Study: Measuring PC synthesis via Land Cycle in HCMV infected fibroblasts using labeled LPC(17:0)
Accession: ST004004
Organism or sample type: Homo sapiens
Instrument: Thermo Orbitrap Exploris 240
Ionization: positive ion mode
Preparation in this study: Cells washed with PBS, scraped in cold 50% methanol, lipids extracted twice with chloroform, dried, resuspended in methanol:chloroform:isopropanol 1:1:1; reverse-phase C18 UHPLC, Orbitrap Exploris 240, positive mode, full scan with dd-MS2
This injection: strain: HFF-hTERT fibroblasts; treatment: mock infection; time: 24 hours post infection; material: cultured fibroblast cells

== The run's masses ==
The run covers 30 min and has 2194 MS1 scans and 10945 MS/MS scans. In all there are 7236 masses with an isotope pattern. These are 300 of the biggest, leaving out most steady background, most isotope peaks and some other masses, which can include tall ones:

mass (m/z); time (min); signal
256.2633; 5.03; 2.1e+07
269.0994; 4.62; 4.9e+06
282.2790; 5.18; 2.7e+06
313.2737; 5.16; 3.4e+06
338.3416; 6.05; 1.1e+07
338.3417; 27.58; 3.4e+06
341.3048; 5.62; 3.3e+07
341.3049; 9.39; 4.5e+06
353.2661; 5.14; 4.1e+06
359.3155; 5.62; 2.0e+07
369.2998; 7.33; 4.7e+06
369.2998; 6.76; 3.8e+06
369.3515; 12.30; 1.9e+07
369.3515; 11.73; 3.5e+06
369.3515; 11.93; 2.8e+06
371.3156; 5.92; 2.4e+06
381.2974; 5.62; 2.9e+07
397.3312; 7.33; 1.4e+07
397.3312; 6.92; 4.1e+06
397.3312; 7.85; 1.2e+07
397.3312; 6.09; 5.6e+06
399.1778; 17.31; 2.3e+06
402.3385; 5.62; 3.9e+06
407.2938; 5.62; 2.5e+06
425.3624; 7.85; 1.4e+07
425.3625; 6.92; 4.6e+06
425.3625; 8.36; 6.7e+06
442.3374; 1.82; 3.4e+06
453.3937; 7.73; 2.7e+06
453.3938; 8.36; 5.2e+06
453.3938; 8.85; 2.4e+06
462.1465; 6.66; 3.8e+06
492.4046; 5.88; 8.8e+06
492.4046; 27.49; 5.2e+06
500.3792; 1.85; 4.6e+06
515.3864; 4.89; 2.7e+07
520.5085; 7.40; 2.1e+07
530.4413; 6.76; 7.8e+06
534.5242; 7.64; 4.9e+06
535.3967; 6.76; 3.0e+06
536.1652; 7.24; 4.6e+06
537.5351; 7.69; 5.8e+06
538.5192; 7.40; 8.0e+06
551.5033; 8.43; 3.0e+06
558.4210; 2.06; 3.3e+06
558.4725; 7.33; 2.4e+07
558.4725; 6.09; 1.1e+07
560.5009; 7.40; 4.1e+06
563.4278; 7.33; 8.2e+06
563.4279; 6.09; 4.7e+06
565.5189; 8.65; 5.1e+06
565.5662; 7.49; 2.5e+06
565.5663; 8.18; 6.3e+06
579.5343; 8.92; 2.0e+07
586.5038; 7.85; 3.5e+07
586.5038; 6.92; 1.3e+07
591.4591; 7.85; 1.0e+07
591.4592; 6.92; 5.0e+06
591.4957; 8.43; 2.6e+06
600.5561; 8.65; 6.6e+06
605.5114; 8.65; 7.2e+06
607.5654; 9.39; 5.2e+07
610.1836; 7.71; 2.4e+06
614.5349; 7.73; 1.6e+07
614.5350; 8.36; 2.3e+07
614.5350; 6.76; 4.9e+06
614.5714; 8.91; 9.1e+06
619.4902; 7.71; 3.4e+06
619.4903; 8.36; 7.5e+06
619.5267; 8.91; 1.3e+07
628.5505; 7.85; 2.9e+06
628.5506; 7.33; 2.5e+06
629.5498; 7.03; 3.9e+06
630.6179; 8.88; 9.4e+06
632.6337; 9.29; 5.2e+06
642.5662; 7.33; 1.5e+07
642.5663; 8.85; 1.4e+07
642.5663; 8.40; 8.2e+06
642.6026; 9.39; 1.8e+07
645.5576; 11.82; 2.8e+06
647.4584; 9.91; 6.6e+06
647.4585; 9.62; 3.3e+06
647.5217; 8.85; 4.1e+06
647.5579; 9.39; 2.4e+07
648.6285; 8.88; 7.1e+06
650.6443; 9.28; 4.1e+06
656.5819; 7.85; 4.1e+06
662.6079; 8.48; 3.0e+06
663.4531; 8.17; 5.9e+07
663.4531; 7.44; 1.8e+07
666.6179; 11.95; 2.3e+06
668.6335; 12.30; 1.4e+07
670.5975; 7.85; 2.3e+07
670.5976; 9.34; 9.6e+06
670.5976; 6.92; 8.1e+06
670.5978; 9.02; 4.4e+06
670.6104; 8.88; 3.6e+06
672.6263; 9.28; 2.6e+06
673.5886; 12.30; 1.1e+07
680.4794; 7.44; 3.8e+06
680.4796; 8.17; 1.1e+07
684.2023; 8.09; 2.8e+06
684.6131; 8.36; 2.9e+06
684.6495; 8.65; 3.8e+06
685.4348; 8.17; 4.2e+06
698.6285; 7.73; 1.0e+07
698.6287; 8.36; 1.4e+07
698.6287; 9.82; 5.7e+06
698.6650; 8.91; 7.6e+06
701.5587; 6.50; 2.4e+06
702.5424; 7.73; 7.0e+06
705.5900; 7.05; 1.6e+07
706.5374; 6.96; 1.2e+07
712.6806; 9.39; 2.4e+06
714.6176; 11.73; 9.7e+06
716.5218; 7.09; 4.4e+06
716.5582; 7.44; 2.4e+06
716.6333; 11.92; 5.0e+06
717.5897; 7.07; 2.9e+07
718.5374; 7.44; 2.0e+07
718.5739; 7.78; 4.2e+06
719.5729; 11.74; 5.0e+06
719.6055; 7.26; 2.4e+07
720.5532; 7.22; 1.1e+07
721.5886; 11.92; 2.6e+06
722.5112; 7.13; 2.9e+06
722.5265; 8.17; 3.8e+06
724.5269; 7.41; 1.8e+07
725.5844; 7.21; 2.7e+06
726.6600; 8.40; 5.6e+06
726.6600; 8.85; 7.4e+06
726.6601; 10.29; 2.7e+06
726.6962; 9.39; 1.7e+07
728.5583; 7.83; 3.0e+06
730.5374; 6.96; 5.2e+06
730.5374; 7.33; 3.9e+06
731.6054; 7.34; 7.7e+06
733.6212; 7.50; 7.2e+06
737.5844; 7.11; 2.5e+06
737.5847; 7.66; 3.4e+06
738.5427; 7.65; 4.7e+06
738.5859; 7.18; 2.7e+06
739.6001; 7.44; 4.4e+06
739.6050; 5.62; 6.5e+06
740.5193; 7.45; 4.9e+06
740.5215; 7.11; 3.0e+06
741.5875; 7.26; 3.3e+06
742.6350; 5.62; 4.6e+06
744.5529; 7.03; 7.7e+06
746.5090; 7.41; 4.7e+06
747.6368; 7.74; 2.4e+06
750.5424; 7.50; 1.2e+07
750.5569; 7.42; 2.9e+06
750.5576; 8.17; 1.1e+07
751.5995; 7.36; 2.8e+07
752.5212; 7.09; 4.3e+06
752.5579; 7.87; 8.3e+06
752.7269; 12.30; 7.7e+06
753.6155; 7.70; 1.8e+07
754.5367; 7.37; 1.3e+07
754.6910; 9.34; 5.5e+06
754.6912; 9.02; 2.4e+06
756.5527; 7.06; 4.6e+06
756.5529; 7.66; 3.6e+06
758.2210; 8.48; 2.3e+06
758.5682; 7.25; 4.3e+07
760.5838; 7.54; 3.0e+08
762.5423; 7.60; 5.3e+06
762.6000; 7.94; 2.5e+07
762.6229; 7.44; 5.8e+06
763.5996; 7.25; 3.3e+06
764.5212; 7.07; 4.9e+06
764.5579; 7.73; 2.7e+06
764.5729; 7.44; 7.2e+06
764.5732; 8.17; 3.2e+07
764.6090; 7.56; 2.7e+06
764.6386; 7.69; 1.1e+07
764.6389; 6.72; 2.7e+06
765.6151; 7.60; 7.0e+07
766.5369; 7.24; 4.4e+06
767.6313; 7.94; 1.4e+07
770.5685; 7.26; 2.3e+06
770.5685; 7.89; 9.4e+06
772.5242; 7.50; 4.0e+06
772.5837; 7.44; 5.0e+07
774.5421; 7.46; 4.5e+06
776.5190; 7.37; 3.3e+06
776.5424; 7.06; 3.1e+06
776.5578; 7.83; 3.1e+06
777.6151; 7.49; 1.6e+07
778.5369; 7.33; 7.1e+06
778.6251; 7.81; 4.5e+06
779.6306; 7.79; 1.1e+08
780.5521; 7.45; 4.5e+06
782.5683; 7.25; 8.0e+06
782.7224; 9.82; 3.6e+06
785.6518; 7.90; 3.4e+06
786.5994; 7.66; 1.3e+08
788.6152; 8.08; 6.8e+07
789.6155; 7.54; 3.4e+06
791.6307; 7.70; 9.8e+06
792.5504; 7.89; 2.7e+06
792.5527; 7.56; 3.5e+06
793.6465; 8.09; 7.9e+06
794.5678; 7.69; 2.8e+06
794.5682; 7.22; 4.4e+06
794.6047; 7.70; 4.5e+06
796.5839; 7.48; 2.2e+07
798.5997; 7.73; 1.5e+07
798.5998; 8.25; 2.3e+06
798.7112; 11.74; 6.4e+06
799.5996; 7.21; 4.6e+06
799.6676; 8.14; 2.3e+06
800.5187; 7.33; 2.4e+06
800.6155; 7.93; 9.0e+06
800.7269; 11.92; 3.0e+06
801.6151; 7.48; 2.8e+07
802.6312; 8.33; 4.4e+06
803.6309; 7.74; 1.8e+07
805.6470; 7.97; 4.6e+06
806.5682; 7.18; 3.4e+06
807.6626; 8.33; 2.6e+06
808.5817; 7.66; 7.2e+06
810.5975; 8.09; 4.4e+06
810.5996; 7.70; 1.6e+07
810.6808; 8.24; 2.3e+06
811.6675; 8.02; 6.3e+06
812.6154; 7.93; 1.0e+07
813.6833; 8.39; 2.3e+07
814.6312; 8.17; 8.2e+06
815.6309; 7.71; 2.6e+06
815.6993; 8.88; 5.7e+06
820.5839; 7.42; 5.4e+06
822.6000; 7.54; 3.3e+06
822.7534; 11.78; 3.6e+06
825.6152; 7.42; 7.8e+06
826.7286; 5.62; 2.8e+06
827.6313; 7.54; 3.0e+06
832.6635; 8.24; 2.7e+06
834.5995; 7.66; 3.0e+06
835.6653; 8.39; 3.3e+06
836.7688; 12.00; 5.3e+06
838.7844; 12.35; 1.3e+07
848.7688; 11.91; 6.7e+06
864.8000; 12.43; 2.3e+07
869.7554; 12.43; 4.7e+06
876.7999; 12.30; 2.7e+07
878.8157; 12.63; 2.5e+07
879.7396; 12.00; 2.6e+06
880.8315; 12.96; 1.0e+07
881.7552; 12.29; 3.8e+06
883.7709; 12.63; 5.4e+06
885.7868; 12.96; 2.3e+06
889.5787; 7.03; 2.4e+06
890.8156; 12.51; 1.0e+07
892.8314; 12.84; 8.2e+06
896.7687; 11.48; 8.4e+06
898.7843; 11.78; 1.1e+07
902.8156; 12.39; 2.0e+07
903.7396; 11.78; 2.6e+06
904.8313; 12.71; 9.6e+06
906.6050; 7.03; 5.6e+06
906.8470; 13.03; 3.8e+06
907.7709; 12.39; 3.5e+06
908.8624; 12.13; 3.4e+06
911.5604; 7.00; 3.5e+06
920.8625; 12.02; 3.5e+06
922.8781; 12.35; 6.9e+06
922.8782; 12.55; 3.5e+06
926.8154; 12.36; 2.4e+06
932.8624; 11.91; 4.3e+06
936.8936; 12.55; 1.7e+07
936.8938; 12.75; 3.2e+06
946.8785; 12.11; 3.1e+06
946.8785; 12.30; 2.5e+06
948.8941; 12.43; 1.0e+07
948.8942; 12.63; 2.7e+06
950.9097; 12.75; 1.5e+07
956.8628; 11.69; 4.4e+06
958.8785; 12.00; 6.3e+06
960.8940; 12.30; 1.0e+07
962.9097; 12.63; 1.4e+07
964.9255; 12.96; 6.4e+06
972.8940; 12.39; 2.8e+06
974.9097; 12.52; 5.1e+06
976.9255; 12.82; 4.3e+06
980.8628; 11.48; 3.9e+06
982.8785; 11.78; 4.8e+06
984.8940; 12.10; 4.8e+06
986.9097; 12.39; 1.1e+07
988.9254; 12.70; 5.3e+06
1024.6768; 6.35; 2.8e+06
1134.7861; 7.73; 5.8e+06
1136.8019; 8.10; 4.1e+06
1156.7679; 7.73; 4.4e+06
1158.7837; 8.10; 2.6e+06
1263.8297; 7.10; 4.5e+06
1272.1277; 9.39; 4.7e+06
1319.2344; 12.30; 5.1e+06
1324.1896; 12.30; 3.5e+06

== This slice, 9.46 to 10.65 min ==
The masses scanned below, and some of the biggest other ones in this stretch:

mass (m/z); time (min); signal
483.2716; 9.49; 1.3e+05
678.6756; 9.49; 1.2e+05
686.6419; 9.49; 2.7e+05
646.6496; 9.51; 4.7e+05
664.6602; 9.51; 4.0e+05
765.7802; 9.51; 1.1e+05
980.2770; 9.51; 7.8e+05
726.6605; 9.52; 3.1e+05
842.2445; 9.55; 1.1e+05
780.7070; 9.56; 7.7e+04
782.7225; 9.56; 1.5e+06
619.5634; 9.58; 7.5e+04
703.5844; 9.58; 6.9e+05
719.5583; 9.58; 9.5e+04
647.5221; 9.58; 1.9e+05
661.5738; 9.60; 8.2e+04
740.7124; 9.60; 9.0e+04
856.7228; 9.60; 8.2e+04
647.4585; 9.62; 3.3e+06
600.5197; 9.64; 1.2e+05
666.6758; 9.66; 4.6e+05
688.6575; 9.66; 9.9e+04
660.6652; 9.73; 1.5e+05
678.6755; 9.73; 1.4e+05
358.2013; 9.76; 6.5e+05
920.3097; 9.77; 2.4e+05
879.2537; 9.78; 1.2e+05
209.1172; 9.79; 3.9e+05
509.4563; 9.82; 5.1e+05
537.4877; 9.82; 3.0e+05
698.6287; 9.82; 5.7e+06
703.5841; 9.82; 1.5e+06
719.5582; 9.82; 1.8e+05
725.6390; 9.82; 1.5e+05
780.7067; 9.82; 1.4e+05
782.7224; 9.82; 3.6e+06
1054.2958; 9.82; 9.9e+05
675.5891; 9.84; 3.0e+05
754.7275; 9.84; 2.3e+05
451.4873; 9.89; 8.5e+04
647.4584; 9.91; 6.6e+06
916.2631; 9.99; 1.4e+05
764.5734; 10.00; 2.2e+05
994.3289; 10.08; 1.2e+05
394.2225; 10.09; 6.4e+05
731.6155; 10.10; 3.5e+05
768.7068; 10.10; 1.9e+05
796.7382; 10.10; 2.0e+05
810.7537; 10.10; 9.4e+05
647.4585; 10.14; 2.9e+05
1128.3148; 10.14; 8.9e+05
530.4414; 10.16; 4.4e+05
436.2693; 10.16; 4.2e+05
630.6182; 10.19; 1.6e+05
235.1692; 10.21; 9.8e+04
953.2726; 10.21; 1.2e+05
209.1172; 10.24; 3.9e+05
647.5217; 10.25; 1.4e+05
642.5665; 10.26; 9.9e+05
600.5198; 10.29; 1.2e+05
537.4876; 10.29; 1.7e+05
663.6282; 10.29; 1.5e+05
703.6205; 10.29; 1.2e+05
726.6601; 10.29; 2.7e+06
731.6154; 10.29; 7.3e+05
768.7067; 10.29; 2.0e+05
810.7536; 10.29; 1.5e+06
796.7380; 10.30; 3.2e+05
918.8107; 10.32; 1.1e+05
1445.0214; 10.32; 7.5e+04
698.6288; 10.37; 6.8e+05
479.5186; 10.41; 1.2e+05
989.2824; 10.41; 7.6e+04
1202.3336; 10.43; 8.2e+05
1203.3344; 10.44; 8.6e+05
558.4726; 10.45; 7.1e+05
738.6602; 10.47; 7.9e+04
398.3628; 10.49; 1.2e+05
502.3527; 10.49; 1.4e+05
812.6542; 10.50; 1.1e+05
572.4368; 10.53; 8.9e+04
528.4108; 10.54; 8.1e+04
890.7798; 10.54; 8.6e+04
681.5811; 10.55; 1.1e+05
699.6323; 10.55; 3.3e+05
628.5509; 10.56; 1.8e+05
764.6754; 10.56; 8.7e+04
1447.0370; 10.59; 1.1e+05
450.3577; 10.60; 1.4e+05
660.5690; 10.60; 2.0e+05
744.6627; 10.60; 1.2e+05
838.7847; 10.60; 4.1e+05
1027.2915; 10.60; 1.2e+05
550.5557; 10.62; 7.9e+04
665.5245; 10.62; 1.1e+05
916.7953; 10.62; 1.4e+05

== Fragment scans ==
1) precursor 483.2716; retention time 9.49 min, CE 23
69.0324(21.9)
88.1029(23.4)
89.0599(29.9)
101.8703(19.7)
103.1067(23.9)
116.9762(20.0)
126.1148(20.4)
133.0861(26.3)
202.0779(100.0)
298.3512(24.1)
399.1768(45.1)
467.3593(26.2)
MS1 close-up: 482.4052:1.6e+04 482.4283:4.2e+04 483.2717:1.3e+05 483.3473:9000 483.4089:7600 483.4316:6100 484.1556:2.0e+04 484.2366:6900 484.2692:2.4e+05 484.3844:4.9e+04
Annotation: No formula scored well. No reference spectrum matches.

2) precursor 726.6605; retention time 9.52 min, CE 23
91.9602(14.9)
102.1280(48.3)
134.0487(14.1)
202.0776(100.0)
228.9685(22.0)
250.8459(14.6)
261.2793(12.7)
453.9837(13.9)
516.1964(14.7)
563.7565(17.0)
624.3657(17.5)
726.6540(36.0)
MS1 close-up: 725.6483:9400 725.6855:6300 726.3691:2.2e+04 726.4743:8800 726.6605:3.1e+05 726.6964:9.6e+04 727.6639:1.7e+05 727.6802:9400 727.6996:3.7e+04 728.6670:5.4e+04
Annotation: Ion formula probably C44H88NO6+. This scan alone may not settle the call.

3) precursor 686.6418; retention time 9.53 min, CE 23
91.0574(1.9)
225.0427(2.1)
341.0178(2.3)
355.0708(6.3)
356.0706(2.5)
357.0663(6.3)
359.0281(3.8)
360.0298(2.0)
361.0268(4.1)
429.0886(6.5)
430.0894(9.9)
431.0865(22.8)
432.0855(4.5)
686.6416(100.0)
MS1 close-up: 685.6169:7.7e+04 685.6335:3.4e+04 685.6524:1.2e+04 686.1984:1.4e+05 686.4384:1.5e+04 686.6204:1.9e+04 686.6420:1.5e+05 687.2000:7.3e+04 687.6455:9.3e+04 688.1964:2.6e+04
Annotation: Ion formula probably C43H85NNaO3+. Another ion of the same compound would help confirm this. The spectrum may be mixed.

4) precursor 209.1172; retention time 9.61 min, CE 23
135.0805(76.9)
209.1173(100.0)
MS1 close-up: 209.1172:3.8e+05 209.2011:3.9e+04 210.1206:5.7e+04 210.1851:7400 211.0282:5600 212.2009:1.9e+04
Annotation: C12H17O3+; most likely C12H16O3 as [M+H]+. No structure assigned. Estimated probability 0.78.
Peaks:
135.0805 = C9H11O+ (C3H6O2 lost)
209.1173 = C12H17O3+ precursor

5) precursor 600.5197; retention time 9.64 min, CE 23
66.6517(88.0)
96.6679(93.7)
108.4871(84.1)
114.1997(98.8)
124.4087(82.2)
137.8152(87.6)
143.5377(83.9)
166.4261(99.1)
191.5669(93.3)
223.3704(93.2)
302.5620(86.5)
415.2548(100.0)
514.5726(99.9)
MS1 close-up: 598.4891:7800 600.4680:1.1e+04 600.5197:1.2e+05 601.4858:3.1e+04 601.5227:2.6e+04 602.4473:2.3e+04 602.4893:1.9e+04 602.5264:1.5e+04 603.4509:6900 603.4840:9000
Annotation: Ion formula probably C35H70NO6+. This scan alone may not settle the call. Much of the strong signal is not assigned to this ion.

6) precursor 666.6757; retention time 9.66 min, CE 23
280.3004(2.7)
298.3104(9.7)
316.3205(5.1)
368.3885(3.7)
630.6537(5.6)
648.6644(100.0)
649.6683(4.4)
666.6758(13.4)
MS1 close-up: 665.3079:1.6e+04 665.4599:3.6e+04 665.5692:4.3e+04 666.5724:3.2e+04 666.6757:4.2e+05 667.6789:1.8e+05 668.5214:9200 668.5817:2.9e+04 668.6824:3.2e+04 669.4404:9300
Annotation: A weak lead: Cer 43:0;O2, C43H87NO3, [M+H]+. Estimated probability 0.62.
Peaks:
298.3104 = C19H40NO+
316.3205 = C19H42NO2+
630.6537 = C43H84NO+ (2 H2O lost)
648.6644 = C43H86NO2+ (H2O lost)
666.6758 = C43H88NO3+ precursor

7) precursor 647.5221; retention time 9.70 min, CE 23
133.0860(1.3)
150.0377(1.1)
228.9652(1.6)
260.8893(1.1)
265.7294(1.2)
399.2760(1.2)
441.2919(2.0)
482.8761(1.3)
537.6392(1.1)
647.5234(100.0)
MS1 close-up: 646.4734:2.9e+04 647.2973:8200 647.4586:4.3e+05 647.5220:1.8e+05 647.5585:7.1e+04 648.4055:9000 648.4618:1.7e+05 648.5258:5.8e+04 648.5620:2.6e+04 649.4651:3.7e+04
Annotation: Ion formula C38H72NaO6+; adduct and structure open. Another ion of the same compound would help confirm this. The spectrum may be mixed.

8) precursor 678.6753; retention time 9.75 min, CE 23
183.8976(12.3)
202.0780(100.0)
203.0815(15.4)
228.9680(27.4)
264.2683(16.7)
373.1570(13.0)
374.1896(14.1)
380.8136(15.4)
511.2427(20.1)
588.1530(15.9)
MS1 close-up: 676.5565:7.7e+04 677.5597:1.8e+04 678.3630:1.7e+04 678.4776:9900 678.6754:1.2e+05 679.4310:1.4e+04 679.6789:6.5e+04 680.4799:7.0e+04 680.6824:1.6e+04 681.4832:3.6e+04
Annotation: Ion formula probably C44H88NO3+.

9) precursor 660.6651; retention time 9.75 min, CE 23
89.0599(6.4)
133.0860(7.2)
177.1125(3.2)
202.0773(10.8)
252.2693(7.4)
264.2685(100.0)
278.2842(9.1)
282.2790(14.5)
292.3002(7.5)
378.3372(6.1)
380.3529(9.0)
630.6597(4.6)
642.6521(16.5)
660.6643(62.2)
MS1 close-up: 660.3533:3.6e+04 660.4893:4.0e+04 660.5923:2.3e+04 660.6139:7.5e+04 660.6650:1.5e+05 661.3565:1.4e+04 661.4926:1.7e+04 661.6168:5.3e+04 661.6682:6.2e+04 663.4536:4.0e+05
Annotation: A weak lead: Cer 44:1;O2, C44H87NO3, [M+H-H2O]+. Estimated probability 0.60. The spectrum may be mixed.
Peaks:
252.2693 = C17H34N+
264.2685 = C18H34N+
278.2842 = C19H36N+
282.2790 = C18H36NO+
292.3002 = C20H38N+
378.3372 = C24H44NO2+
380.3529 = C24H46NO2+
660.6643 = C44H86NO2+ precursor

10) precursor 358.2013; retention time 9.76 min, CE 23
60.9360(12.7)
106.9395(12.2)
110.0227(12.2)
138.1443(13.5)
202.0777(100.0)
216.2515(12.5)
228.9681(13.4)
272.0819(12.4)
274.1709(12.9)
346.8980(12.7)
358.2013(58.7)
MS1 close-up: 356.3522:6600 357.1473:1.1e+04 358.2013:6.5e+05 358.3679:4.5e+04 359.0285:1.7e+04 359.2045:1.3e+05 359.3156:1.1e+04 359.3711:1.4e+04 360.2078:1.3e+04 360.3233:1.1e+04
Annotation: Ion formula C21H28NO4+; adduct and structure open. This scan alone may not settle the call.

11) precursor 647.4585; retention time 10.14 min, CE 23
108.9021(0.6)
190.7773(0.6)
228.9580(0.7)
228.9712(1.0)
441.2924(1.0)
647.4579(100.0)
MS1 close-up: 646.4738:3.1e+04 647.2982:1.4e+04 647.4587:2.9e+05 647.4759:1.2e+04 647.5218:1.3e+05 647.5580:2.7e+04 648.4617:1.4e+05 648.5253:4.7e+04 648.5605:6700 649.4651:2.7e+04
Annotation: [M+H]+ of C42H63O3P; best candidate, uncertain: Irgafos 168, CC(C)(C)c1ccc(OP(Oc2ccc(C(C)(C)C)cc2C(C)(C)C)Oc2ccc(C(C)(C)C)cc2C(C)(C)C)c(C(C)(C)C)c1.

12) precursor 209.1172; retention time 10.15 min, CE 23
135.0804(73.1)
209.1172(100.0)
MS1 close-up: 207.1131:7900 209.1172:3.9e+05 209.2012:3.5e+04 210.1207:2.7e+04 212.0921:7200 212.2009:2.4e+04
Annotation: C12H17O3+; most likely C12H16O3 as [M+H]+. No structure assigned. Estimated probability 0.84.
Peaks:
135.0804 = C9H11O+ (C3H6O2 lost)
209.1172 = C12H17O3+ precursor

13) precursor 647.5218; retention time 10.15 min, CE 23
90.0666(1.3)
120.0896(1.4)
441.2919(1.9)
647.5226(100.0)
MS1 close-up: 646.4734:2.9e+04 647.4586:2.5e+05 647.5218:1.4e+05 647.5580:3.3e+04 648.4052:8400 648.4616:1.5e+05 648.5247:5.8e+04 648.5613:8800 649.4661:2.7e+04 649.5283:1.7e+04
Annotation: Ion formula probably C38H72NaO6+. Another ion of the same compound would help confirm this. The spectrum may be mixed.

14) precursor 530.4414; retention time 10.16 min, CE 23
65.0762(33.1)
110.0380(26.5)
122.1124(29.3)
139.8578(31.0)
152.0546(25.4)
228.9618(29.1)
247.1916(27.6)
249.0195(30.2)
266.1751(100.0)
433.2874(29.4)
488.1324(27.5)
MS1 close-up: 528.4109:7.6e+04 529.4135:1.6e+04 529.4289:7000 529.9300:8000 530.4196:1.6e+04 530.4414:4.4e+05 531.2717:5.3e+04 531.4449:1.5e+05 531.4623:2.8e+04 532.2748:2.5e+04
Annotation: Ion formula probably C30H60NO6+. Much of the strong signal is not assigned to this ion.

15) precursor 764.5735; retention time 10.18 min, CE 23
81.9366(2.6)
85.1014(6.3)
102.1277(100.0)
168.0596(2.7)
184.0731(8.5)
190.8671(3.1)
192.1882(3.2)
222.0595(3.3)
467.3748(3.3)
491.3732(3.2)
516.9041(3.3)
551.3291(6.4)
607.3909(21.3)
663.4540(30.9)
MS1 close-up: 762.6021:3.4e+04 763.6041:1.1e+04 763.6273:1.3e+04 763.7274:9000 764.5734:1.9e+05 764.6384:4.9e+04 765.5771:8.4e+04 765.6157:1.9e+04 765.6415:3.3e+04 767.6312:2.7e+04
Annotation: No formula scored well. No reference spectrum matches.

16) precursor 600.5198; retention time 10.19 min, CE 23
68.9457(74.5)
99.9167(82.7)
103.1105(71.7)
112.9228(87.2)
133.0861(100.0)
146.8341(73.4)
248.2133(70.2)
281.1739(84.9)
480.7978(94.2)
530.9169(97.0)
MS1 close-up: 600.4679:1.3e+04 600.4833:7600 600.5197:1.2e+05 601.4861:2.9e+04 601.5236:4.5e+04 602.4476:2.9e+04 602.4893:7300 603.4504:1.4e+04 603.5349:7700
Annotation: Likely inorganic or metal-containing ion. Estimated probability 0.65.

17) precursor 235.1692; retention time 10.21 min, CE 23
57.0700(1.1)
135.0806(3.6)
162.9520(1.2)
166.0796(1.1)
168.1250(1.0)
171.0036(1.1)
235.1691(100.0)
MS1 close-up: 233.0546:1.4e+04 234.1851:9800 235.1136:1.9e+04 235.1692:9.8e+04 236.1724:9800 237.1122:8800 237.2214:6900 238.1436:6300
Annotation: Ion formula probably C15H23O2+. Estimated probability 0.79.
Peaks:
57.0700 = C4H9+ (C11H14O2 lost)
135.0806 = C9H11O+ (C6H12O lost)
235.1691 = C15H23O2+ precursor
Chance of each structure for C15H22O2 [M+H]+:
3-(4-tert-butyl-5-hydroxy-2-methylphenyl)butanal, Cc1cc(C(C)(C)C)c(O)cc1C(C)CC=O (0.12)
3-(3-tert-butyl-2-hydroxy-5-methylphenyl)butanal, Cc1cc(C(C)CC=O)c(O)c(C(C)(C)C)c1 (0.04)
other (0.84)

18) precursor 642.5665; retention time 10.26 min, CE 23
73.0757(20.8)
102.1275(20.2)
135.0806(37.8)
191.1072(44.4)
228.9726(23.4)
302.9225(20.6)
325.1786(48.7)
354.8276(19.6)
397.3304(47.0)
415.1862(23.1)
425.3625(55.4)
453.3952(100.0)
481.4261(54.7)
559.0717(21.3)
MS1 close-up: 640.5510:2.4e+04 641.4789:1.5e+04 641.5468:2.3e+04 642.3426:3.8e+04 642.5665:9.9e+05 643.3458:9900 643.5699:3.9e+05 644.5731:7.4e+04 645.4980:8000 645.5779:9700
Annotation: Ion formula C38H76NO6+; adduct and structure open.

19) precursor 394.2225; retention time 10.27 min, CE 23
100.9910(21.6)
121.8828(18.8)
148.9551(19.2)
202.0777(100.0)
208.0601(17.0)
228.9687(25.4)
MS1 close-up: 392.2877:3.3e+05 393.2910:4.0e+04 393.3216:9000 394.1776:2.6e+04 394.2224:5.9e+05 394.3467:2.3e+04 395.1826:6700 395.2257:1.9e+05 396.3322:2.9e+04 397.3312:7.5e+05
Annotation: Formula candidates: C21H32NO6+ 0.22. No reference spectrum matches.

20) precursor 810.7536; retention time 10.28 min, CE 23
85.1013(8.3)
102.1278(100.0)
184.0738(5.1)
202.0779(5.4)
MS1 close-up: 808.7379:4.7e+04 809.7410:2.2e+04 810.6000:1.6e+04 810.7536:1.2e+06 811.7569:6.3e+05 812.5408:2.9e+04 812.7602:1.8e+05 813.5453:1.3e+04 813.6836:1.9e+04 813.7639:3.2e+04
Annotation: Ion formula probably C50H100NO6+. Estimated probability 0.89.
Peaks:
85.1013 = C6H13+

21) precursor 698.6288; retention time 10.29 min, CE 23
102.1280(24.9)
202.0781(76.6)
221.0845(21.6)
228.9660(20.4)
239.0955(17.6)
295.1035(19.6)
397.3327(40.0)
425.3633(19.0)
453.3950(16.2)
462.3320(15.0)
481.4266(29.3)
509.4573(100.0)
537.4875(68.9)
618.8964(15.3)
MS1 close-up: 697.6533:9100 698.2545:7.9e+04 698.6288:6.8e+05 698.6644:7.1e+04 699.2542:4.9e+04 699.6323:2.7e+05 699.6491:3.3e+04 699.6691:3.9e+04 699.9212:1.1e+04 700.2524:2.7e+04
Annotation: Ion formula C42H84NO6+; adduct and structure open.

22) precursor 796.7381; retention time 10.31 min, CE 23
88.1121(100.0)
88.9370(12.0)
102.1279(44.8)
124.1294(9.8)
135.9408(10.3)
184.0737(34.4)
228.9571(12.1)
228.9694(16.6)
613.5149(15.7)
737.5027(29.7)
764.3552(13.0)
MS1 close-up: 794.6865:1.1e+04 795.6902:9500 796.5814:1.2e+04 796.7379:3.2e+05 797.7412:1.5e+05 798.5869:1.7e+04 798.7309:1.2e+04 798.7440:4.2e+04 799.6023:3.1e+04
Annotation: No formula scored well. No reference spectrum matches.

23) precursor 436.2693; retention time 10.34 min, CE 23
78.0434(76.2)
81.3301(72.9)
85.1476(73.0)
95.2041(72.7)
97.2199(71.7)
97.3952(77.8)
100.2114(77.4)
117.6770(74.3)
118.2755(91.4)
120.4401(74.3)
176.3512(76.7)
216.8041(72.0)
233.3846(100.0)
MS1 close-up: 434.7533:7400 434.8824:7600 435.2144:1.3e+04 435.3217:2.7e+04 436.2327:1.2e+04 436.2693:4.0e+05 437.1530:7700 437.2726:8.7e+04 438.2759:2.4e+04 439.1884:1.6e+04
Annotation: Ion formula probably C24H38NO6+. This scan alone may not settle the call. Much of the strong signal is not assigned to this ion.

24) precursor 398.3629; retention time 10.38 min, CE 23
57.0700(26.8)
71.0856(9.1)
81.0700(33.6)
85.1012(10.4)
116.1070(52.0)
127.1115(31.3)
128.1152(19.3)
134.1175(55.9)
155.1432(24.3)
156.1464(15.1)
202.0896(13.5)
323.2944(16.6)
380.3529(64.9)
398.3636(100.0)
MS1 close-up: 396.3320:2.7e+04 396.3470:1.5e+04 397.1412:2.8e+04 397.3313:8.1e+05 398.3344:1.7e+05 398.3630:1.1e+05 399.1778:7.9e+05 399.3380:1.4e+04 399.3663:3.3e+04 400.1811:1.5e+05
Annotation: Neutral losses: H2O to 380.3529. Formula candidates: C24H48NO3+ 0.96. Top candidate: [M+H]+ of C24H47NO3. Assuming C24H48NO3+: peaks explained: 380.3529 C24H46NO2+, 323.2944 C21H39O2+, 155.1432 C10H19O+, 134.1175 C6H16NO2+, 127.1115 C8H15O+, 116.1070 C6H14NO+, 85.1012 C6H13+, 81.0700 C6H9+, 71.0856 C5H11+, 57.0700 C4H9+. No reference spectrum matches. The spectrum may be mixed.

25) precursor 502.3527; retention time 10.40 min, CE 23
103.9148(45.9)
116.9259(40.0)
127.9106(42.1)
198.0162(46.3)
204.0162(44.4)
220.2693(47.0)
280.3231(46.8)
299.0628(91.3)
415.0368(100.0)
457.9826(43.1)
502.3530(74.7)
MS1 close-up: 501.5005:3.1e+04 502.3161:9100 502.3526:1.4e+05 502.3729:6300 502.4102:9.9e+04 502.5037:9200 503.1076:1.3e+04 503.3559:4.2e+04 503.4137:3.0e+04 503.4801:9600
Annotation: Likely siloxane background ion. This scan alone may not settle the call. Estimated probability 0.93.

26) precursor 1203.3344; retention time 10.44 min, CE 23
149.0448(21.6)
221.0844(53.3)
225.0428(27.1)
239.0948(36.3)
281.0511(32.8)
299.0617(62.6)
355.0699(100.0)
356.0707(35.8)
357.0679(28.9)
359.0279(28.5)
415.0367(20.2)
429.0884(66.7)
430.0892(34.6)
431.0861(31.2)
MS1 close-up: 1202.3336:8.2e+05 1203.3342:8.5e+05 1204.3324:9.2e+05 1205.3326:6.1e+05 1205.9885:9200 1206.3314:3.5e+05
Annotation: No formula scored well. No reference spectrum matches.

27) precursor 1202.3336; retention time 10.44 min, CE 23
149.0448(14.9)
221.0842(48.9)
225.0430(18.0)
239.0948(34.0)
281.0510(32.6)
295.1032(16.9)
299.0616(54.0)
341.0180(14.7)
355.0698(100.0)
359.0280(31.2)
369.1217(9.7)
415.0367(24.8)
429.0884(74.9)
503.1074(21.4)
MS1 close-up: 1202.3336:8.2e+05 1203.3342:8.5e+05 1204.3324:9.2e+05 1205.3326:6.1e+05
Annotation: No formula scored well. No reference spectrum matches.

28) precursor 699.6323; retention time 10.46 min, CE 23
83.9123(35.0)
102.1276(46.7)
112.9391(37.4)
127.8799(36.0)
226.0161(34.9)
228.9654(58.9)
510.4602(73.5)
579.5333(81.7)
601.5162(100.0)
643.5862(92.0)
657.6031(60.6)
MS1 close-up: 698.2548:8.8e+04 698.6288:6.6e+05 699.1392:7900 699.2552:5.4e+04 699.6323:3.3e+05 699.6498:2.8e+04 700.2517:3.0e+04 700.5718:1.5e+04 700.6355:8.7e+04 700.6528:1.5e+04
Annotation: Likely inorganic or metal-containing ion. Estimated probability 0.65.

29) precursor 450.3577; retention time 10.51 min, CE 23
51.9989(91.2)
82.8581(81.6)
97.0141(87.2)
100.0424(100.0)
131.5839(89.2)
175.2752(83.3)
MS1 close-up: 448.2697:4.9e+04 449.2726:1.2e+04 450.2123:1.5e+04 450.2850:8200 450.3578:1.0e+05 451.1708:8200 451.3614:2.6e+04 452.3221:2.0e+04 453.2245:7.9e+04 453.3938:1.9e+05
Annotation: Ion formula probably C27H48NO4+. Much of the strong signal is not assigned to this ion.

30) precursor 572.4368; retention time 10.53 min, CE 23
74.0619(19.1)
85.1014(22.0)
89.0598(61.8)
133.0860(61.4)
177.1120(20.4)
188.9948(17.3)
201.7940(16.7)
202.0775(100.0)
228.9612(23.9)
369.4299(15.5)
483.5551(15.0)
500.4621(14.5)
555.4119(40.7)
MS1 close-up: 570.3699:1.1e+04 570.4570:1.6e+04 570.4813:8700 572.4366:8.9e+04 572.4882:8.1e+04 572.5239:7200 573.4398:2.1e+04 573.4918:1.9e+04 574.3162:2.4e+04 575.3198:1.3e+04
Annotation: Ion formula C28H62NO10+; adduct and structure open.

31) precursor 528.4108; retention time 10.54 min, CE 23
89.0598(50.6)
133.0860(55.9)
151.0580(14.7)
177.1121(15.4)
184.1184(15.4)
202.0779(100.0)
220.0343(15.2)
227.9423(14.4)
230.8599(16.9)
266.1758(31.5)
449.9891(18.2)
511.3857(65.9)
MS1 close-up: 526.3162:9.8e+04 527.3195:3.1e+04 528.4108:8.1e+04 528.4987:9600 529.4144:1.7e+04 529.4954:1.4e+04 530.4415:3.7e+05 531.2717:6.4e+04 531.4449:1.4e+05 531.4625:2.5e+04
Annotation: Ion formula C26H58NO9+; adduct and structure open.

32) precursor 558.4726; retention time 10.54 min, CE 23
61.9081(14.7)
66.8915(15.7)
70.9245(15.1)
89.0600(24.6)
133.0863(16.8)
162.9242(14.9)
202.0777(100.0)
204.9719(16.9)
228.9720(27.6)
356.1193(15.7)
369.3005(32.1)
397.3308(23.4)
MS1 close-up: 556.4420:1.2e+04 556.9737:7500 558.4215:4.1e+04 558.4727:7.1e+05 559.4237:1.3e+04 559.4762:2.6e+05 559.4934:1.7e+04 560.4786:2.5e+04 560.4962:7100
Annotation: Ion formula probably C32H64NO6+.

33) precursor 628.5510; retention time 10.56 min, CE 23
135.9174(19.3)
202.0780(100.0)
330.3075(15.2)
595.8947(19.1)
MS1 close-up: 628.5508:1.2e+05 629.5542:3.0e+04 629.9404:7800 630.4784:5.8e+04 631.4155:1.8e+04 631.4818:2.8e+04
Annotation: Ion formula probably C37H74NO6+.

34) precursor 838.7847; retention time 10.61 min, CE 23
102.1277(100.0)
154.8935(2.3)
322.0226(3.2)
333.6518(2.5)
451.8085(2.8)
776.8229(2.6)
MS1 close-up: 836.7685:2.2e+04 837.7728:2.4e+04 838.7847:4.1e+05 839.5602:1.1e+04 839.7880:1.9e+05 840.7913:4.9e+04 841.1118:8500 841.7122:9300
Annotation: Ion formula probably C52H104NO6+. Estimated probability 0.87.

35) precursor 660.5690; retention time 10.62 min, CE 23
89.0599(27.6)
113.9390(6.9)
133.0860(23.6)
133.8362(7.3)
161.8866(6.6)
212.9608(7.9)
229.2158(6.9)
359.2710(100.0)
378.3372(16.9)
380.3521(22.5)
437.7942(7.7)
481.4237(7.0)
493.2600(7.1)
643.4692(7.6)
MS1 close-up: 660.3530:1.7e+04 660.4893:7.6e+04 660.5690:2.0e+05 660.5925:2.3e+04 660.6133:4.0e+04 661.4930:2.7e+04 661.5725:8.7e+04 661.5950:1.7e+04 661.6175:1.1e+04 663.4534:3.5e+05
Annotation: No formula scored well. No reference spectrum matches.

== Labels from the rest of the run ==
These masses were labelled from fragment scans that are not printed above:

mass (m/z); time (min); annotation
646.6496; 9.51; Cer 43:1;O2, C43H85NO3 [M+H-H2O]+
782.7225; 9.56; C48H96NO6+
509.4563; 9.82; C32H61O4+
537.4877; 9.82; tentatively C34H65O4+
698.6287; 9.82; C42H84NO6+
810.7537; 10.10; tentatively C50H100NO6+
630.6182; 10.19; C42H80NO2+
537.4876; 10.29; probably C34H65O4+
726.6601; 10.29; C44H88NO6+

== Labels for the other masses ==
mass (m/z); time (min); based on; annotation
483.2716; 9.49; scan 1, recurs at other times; not assigned (perhaps background, or a peak's tail)
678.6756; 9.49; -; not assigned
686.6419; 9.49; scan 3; tentatively C43H85NNaO3+ (the spectrum may be mixed)
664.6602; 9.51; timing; probably [M+H]+ of the molecule that gives 646.6496 (Cer 43:1;O2)
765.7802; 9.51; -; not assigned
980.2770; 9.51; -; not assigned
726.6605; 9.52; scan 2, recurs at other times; tentatively C44H88NO6+ (perhaps background, or a peak's tail)
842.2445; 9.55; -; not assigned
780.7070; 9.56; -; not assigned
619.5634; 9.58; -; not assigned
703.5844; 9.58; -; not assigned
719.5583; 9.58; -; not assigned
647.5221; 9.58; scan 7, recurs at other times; probably C38H72NaO6+ (the spectrum may be mixed) (perhaps background, or a peak's tail)
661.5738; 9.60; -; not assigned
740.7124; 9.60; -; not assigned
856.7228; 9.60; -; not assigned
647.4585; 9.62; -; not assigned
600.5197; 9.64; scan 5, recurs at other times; tentatively C35H70NO6+ (the spectrum may be mixed) (perhaps background, or a peak's tail)
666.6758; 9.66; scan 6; tentatively Cer 43:0;O2, C43H87NO3 [M+H]+
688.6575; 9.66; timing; probably [M+Na]+ of the molecule that gives 666.6758 (tentatively Cer 43:0;O2)
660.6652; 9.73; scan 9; tentatively Cer 44:1;O2, C44H87NO3 [M+H-H2O]+ (the spectrum may be mixed)
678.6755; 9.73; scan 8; tentatively C44H88NO3+
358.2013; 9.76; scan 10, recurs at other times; probably C21H28NO4+ (perhaps background, or a peak's tail)
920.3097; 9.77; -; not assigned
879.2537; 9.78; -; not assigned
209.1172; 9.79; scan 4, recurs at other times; probably C12H16O3 [M+H]+ (perhaps background, or a peak's tail)
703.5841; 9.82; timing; probably [M+Na]+ of the molecule that gives 698.6287 (C42H80O6)
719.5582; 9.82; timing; probably [M+K]+ of the molecule that gives 698.6287 (C42H80O6)
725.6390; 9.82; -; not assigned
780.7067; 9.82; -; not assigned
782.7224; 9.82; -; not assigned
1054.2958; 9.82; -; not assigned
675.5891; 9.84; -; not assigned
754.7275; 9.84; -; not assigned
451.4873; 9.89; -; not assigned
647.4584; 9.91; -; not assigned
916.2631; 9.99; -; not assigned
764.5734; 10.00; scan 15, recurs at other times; not assigned (perhaps background, or a peak's tail)
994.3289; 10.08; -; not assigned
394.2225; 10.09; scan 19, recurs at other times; not assigned (perhaps background, or a peak's tail)
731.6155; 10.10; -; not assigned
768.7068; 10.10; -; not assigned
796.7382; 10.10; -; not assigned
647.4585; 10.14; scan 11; tentatively Irgafos 168, C42H63O3P [M+H]+, usually a lab contaminant
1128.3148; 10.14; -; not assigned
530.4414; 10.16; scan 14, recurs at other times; tentatively C30H60NO6+ (the spectrum may be mixed) (perhaps background, or a peak's tail)
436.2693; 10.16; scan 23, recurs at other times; tentatively C24H38NO6+ (the spectrum may be mixed) (perhaps background, or a peak's tail)
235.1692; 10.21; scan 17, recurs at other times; tentatively C15H23O2+ (perhaps background, or a peak's tail)
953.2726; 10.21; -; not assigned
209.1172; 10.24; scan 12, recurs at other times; probably C12H16O3 [M+H]+ (perhaps background, or a peak's tail)
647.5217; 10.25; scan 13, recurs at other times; tentatively C38H72NaO6+ (the spectrum may be mixed) (perhaps background, or a peak's tail)
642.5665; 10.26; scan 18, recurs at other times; probably C38H76NO6+ (perhaps background, or a peak's tail)
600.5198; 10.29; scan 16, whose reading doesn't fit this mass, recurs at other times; not assigned (perhaps background, or a peak's tail)
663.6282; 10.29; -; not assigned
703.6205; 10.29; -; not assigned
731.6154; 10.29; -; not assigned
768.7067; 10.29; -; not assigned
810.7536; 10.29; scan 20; tentatively C50H100NO6+
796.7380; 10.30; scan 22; not assigned
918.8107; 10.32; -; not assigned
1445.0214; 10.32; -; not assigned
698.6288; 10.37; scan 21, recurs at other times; probably C42H84NO6+ (perhaps background, or a peak's tail)
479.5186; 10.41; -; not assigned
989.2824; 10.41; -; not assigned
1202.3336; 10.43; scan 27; not assigned
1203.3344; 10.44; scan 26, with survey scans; probably an isotope peak of 1202.3336
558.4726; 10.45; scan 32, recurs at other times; tentatively C32H64NO6+ (perhaps background, or a peak's tail)
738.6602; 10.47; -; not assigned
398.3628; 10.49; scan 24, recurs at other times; not assigned (perhaps background, or a peak's tail)
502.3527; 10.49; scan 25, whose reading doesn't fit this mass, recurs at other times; not assigned (perhaps background, or a peak's tail)
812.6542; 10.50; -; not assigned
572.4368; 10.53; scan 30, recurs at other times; probably C28H62NO10+ (perhaps background, or a peak's tail)
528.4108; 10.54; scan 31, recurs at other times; probably C26H58NO9+ (perhaps background, or a peak's tail)
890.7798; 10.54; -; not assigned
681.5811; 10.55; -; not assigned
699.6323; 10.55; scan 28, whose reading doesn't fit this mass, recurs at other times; not assigned (perhaps background, or a peak's tail)
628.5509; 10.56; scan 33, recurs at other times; tentatively C37H74NO6+ (perhaps background, or a peak's tail)
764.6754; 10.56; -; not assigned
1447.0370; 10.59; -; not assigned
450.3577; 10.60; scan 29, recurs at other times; tentatively C27H48NO4+ (the spectrum may be mixed) (perhaps background, or a peak's tail)
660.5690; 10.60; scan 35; not assigned
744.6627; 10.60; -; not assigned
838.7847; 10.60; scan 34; tentatively C52H104NO6+
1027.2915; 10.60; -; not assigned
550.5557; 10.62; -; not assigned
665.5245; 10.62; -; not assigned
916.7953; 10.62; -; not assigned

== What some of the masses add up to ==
- At 9.51 min, 2 masses probably come from one molecule, Cer 43:1;O2 (C43H85NO3): 646.6496 [M+H-H2O]+ and 664.6602 [M+H]+.
- At 9.66 min, 2 masses probably come from one molecule, tentatively Cer 43:0;O2 (C43H87NO3): 666.6758 [M+H]+ and 688.6575 [M+Na]+.
- At 9.82 min, 3 masses probably come from one molecule, C42H80O6: 698.6287 [M+NH4]+, 703.5841 [M+Na]+ and 719.5582 [M+K]+.